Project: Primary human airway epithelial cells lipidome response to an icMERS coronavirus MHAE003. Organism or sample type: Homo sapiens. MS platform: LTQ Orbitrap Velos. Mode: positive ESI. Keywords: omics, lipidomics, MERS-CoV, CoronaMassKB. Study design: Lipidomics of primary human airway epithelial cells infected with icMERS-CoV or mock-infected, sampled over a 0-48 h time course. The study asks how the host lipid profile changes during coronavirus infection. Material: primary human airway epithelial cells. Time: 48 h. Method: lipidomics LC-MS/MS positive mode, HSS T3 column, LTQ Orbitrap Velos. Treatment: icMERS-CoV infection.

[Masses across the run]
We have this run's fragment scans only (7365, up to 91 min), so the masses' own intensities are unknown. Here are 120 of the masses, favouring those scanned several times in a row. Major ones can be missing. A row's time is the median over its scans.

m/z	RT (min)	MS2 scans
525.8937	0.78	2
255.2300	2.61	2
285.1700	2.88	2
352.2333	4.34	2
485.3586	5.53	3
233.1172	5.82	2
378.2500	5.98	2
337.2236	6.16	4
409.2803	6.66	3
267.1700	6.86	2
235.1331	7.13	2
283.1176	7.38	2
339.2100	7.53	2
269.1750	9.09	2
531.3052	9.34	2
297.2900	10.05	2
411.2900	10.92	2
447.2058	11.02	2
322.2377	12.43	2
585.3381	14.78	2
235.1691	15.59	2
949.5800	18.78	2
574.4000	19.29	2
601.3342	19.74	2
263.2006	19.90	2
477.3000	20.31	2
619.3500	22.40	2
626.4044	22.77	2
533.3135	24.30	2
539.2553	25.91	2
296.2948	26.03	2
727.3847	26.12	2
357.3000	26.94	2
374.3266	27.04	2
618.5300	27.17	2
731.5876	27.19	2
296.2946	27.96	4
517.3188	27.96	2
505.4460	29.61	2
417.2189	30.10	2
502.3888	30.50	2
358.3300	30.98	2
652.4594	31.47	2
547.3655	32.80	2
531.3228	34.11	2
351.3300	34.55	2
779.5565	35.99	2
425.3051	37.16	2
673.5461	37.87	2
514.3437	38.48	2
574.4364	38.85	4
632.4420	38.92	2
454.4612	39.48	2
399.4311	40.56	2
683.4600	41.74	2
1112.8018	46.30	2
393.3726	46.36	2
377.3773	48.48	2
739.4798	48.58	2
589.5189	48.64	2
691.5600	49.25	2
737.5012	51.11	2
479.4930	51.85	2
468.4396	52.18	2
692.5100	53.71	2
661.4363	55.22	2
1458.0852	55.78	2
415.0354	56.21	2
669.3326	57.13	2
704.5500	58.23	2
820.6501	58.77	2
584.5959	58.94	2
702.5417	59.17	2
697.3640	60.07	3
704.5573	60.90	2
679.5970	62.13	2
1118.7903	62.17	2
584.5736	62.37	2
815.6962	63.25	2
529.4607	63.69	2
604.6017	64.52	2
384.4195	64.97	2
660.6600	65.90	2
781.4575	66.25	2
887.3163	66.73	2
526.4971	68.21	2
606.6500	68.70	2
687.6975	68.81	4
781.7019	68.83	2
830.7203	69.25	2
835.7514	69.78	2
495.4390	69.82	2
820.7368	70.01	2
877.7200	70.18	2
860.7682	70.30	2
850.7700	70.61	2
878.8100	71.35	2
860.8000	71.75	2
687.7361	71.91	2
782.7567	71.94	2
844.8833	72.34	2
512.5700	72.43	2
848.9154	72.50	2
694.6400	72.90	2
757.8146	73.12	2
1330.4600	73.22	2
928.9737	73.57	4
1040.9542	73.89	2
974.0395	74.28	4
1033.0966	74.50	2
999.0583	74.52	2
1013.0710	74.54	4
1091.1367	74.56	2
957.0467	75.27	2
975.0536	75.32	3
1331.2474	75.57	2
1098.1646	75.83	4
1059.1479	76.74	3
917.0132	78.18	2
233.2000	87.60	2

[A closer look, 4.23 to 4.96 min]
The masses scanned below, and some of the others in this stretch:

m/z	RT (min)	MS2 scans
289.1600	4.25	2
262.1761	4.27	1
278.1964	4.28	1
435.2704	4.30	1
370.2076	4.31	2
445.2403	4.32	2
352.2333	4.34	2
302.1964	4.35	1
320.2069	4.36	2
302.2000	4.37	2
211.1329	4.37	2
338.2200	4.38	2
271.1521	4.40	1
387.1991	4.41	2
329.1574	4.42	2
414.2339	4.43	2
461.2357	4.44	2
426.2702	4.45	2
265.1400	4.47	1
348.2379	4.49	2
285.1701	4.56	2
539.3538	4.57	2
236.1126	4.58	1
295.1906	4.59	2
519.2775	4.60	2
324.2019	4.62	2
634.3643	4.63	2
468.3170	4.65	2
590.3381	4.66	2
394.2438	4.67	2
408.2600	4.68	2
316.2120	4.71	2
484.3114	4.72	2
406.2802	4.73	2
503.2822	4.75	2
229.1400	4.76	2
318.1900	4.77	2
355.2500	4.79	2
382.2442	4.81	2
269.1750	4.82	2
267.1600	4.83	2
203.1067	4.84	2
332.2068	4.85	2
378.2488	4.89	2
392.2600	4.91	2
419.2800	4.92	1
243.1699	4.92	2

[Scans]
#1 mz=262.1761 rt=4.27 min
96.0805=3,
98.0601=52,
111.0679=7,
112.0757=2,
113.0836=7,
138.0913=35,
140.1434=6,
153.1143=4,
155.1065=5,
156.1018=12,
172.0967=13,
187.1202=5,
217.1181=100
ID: Tentative formulas, best first: C11H24N3O4+, score 0.43. Neutral losses: C2H7N to 217.1181. Small ions: 140.1434 C9H18N+.

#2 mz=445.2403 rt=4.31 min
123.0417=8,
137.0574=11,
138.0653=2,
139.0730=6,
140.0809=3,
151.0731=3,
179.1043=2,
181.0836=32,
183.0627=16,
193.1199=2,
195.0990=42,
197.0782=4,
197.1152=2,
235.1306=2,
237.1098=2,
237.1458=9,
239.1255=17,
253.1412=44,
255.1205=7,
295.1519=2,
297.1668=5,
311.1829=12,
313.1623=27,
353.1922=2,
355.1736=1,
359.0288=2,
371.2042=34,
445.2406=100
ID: Tentative composition C20H38NaO9+.
Peaks: m/z 123.0417 C5H8NaO2+; m/z 137.0574 C6H10NaO2+; m/z 139.0730 C6H12NaO2+; m/z 151.0731 C7H12NaO2+; m/z 179.1043 C9H16NaO2+; m/z 181.0836 C8H14NaO3+; m/z 183.0627 C7H12NaO4+; m/z 193.1199 C10H18NaO2+; m/z 195.0990 C9H16NaO3+; m/z 197.0782 C8H14NaO4+; m/z 235.1306 C12H20NaO3+; m/z 237.1098 C11H18NaO4+; m/z 237.1458 C12H22NaO3+; m/z 239.1255 C11H20NaO4+; m/z 253.1412 C12H22NaO4+ (loss of C8H16O5); m/z 255.1205 C11H20NaO5+ (loss of C9H18O4); m/z 295.1519 C14H24NaO5+ (loss of C6H14O4); m/z 297.1668 C14H26NaO5+ (loss of C6H12O4); m/z 311.1829 C15H28NaO5+ (loss of C5H10O4); m/z 313.1623 C14H26NaO6+ (loss of C6H12O3); m/z 445.2406 C20H38NaO9+ (precursor)

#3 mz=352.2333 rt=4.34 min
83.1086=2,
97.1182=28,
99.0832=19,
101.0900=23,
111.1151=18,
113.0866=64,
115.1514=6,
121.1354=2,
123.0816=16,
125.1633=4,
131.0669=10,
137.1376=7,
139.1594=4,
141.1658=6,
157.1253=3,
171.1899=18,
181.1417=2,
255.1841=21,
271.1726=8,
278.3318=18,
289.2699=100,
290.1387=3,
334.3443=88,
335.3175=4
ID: Composition C16H34NO7+; not identified further. This scan alone may not settle the call. Some main peaks are unassigned, so the spectrum may be mixed.

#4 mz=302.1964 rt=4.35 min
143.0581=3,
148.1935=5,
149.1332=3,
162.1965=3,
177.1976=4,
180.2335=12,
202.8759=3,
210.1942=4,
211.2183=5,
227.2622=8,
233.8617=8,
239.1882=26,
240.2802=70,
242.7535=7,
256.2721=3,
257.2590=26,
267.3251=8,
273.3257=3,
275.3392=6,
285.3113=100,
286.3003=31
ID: Tentative composition C15H28NO5+. This scan alone may not settle the call. Some main peaks are unassigned, so the spectrum may be mixed.

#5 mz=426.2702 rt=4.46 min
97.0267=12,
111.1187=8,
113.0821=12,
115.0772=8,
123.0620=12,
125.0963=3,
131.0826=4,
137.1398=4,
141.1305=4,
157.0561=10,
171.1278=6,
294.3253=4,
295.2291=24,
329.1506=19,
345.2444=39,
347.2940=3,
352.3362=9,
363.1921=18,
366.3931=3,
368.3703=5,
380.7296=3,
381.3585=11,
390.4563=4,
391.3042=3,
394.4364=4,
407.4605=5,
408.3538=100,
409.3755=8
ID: Tentative composition C19H40NO9+. This scan alone may not settle the call. Some main peaks are unassigned, so the spectrum may be mixed.

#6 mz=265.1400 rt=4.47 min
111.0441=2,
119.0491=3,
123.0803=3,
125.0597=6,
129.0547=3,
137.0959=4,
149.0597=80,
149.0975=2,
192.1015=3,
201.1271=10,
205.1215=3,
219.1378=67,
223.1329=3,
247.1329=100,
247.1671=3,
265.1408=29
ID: Tentative composition C10H21N2O6+. The call may need more than this one scan.

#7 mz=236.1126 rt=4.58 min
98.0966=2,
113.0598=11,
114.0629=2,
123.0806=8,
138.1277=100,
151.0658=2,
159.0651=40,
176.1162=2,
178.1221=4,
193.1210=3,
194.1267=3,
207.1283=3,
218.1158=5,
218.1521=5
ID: Tentative formulas, best first: C9H18NO6+, score 0.10.

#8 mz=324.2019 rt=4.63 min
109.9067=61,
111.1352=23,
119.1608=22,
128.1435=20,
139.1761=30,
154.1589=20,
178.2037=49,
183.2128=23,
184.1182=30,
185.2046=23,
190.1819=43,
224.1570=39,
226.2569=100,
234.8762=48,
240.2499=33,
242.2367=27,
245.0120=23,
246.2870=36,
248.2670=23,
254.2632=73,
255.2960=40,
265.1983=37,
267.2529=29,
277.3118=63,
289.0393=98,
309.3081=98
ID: Small ions: 154.1589 C10H20N+, 128.1435 C8H18N+.

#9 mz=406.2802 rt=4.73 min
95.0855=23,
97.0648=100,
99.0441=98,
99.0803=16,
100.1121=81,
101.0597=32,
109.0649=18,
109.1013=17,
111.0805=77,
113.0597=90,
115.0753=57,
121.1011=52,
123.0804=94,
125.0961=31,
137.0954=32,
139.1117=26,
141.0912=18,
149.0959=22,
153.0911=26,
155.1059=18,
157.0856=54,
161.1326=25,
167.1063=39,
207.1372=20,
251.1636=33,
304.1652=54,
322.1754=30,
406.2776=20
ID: Tentative formulas, best first: C20H40NO7+, score 0.31. Small ions: 161.1326 C12H17+, 121.1011 C9H13+, 109.1013 C8H13+, 100.1121 C6H14N+, 95.0855 C7H11+.

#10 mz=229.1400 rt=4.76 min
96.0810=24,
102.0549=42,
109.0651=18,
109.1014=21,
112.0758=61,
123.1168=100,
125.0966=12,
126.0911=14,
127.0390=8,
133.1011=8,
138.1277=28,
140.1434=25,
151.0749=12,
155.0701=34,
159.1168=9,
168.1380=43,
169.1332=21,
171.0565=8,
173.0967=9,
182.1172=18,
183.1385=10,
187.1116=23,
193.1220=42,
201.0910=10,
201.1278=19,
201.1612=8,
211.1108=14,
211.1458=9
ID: Unknown.

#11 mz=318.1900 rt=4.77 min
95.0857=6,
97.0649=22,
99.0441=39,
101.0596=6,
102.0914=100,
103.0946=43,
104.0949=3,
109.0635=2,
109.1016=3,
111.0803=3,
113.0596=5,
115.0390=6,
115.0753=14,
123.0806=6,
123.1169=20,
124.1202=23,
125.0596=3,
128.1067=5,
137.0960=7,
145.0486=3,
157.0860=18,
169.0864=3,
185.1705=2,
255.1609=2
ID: Tentative composition C15H28NO6+.
Peaks: m/z 95.0857 C7H11+; m/z 97.0649 C6H9O+; m/z 99.0441 C5H7O2+; m/z 101.0596 C5H9O2+; m/z 113.0596 C6H9O2+; m/z 115.0390 C5H7O3+; m/z 115.0753 C6H11O2+; m/z 123.0806 C8H11O+ (loss of C7H17NO5); m/z 123.1169 C9H15+ (loss of C6H13NO6); m/z 137.0960 C9H13O+ (loss of C6H15NO5); m/z 157.0860 C8H13O3+ (loss of C7H15NO3)

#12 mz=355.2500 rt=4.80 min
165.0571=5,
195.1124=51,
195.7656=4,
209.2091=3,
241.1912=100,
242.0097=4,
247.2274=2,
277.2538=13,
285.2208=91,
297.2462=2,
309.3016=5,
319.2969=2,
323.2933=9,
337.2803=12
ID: Tentative formulas, best first: C19H36N2O2P+, score 0.52. Top candidate: [M+H]+ of C19H35N2O2P.

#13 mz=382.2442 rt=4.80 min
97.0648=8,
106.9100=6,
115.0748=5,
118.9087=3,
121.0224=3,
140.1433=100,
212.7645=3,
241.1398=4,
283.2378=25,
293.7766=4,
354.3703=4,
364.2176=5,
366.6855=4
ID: Small ions: 140.1433 C9H18N+.

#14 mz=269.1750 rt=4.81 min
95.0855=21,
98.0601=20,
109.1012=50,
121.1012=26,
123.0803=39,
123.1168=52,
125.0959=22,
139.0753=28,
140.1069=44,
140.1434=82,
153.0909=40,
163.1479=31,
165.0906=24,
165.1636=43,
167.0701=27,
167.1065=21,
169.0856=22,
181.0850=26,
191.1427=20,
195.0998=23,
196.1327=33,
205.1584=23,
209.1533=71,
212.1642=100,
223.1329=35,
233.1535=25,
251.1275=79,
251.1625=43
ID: Composition C15H25O4+; not identified further.
Peaks: m/z 95.0855 C7H11+ (loss of C8H14O4); m/z 109.1012 C8H13+ (loss of C7H12O4); m/z 121.1012 C9H13+ (loss of C6H12O4); m/z 123.0803 C8H11O+ (loss of C7H14O3); m/z 123.1168 C9H15+ (loss of C6H10O4); m/z 125.0959 C8H13O+ (loss of C7H12O3); m/z 139.0753 C8H11O2+ (loss of C7H14O2); m/z 153.0909 C9H13O2+ (loss of C6H12O2); m/z 163.1479 C12H19+ (loss of C3H6O4); m/z 165.0906 C10H13O2+ (loss of C5H12O2); m/z 165.1636 C12H21+ (loss of C3H4O4); m/z 167.0701 C9H11O3+ (loss of C6H14O); m/z 167.1065 C10H15O2+ (loss of C5H10O2); m/z 169.0856 C9H13O3+ (loss of C6H12O); m/z 181.0850 C10H13O3+ (loss of C5H12O); m/z 191.1427 C13H19O+ (loss of C2H6O3); m/z 205.1584 C14H21O+ (loss of CH2O2 + H2O); m/z 209.1533 C13H21O2+ (loss of C2H4O2); m/z 223.1329 C13H19O3+ (loss of C2H6O); m/z 233.1535 C15H21O2+ (loss of 2 H2O); m/z 251.1625 C15H23O3+ (loss of H2O)

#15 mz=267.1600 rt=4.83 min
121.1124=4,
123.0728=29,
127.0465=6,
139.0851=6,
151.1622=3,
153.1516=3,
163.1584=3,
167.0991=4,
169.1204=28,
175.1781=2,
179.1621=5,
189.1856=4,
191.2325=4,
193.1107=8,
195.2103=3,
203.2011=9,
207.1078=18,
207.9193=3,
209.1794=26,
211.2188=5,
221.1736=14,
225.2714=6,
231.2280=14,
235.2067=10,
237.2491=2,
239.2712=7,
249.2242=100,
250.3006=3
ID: Composition C15H23O4+; not identified further. This scan alone may not settle the call. Some main peaks are unassigned, so the spectrum may be mixed.

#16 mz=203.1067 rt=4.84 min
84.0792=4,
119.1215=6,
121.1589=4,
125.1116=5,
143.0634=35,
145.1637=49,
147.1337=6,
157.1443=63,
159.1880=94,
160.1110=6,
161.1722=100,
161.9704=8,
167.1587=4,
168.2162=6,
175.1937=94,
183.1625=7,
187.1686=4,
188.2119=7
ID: Composition C13H15O2+; not identified further. This scan alone may not settle the call. Some main peaks are unassigned, so the spectrum may be mixed.

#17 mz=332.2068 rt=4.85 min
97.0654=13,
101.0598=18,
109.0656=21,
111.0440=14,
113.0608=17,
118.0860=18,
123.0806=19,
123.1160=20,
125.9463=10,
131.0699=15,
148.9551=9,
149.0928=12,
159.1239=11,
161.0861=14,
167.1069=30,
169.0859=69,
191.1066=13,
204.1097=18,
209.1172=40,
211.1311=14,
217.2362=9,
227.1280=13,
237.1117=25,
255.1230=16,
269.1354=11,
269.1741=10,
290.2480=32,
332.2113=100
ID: Tentative composition C16H30NO6+. The call may need more than this one scan.
Peaks: m/z 97.0654 C6H9O+; m/z 101.0598 C5H9O2+; m/z 109.0656 C7H9O+; m/z 111.0440 C6H7O2+; m/z 113.0608 C6H9O2+; m/z 123.0806 C8H11O+; m/z 123.1160 C9H15+; m/z 131.0699 C6H11O3+; m/z 167.1069 C10H15O2+ (loss of C6H15NO4); m/z 169.0859 C9H13O3+ (loss of C7H17NO3); m/z 227.1280 C12H19O4+ (loss of C4H11NO2); m/z 237.1117 C13H17O4+; m/z 255.1230 C13H19O5+; m/z 269.1741 C15H25O4+ (loss of CH5NO2)

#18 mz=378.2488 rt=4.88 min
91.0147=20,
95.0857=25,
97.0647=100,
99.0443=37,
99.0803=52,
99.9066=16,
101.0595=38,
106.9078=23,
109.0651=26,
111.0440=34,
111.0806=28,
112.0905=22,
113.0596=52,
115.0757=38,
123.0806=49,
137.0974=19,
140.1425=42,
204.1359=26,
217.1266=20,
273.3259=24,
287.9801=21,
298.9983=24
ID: Tentative formulas, best first: C18H36NO7+, score 0.35. Small ions: 140.1425 C9H18N+, 95.0857 C7H11+.

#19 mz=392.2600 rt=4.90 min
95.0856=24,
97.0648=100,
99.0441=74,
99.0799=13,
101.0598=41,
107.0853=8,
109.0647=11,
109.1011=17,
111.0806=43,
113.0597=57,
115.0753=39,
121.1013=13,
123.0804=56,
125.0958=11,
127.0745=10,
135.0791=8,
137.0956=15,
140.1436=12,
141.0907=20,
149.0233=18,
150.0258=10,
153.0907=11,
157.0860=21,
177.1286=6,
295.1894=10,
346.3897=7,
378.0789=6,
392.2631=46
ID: Tentative formulas, best first: C26H34NO2+, score 0.12. Small ions: 140.1436 C9H18N+, 121.1013 C9H13+, 109.1011 C8H13+, 107.0853 C8H11+, 95.0856 C7H11+.

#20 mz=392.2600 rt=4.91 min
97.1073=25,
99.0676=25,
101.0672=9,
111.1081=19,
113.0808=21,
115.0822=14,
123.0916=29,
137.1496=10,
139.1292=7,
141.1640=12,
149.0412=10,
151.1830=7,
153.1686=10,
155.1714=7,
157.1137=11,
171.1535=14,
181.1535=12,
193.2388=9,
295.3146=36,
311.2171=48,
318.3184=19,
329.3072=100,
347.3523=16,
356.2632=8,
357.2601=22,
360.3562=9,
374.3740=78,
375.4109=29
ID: Small ions: 141.1640 C10H21+, 123.0916 C7H11N2+.

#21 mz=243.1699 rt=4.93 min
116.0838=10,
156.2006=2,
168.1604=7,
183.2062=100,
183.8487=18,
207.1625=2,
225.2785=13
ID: Composition C12H23N2O3+; not identified further. This scan alone may not settle the call. Some main peaks are unassigned, so the spectrum may be mixed.

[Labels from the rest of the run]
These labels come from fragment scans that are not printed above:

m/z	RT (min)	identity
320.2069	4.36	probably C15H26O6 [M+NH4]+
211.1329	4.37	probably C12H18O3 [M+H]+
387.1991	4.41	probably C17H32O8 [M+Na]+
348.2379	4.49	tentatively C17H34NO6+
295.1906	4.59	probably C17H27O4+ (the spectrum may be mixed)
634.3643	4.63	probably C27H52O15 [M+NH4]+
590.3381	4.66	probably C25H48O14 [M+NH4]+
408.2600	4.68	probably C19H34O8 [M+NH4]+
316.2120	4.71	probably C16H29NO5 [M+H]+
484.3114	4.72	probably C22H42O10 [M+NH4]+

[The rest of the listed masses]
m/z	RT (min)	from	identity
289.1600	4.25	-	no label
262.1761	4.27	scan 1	no label
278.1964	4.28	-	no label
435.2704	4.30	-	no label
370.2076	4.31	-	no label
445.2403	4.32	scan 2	tentatively C20H38NaO9+
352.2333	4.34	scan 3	probably C16H34NO7+ (the spectrum may be mixed)
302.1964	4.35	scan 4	tentatively C15H28NO5+ (the spectrum may be mixed)
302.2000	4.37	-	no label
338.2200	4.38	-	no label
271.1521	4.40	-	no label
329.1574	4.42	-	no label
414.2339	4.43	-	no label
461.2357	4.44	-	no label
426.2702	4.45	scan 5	tentatively C19H40NO9+ (the spectrum may be mixed)
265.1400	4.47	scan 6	tentatively C10H21N2O6+
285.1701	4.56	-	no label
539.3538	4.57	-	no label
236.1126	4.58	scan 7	no label
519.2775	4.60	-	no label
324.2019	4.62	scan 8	no label
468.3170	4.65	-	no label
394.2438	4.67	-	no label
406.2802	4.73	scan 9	no label
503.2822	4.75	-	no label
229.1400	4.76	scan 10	no label
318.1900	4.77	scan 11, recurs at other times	tentatively C15H28NO6+ (perhaps background, or a peak's tail)
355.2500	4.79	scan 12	no label
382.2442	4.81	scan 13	no label
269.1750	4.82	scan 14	C15H25O4+
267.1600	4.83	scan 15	probably C15H23O4+ (the spectrum may be mixed)
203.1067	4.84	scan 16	probably C13H15O2+ (the spectrum may be mixed)
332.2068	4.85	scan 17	tentatively C16H30NO6+
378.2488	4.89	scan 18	no label
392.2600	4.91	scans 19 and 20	no label
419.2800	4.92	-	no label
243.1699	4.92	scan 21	probably C12H23N2O3+ (the spectrum may be mixed)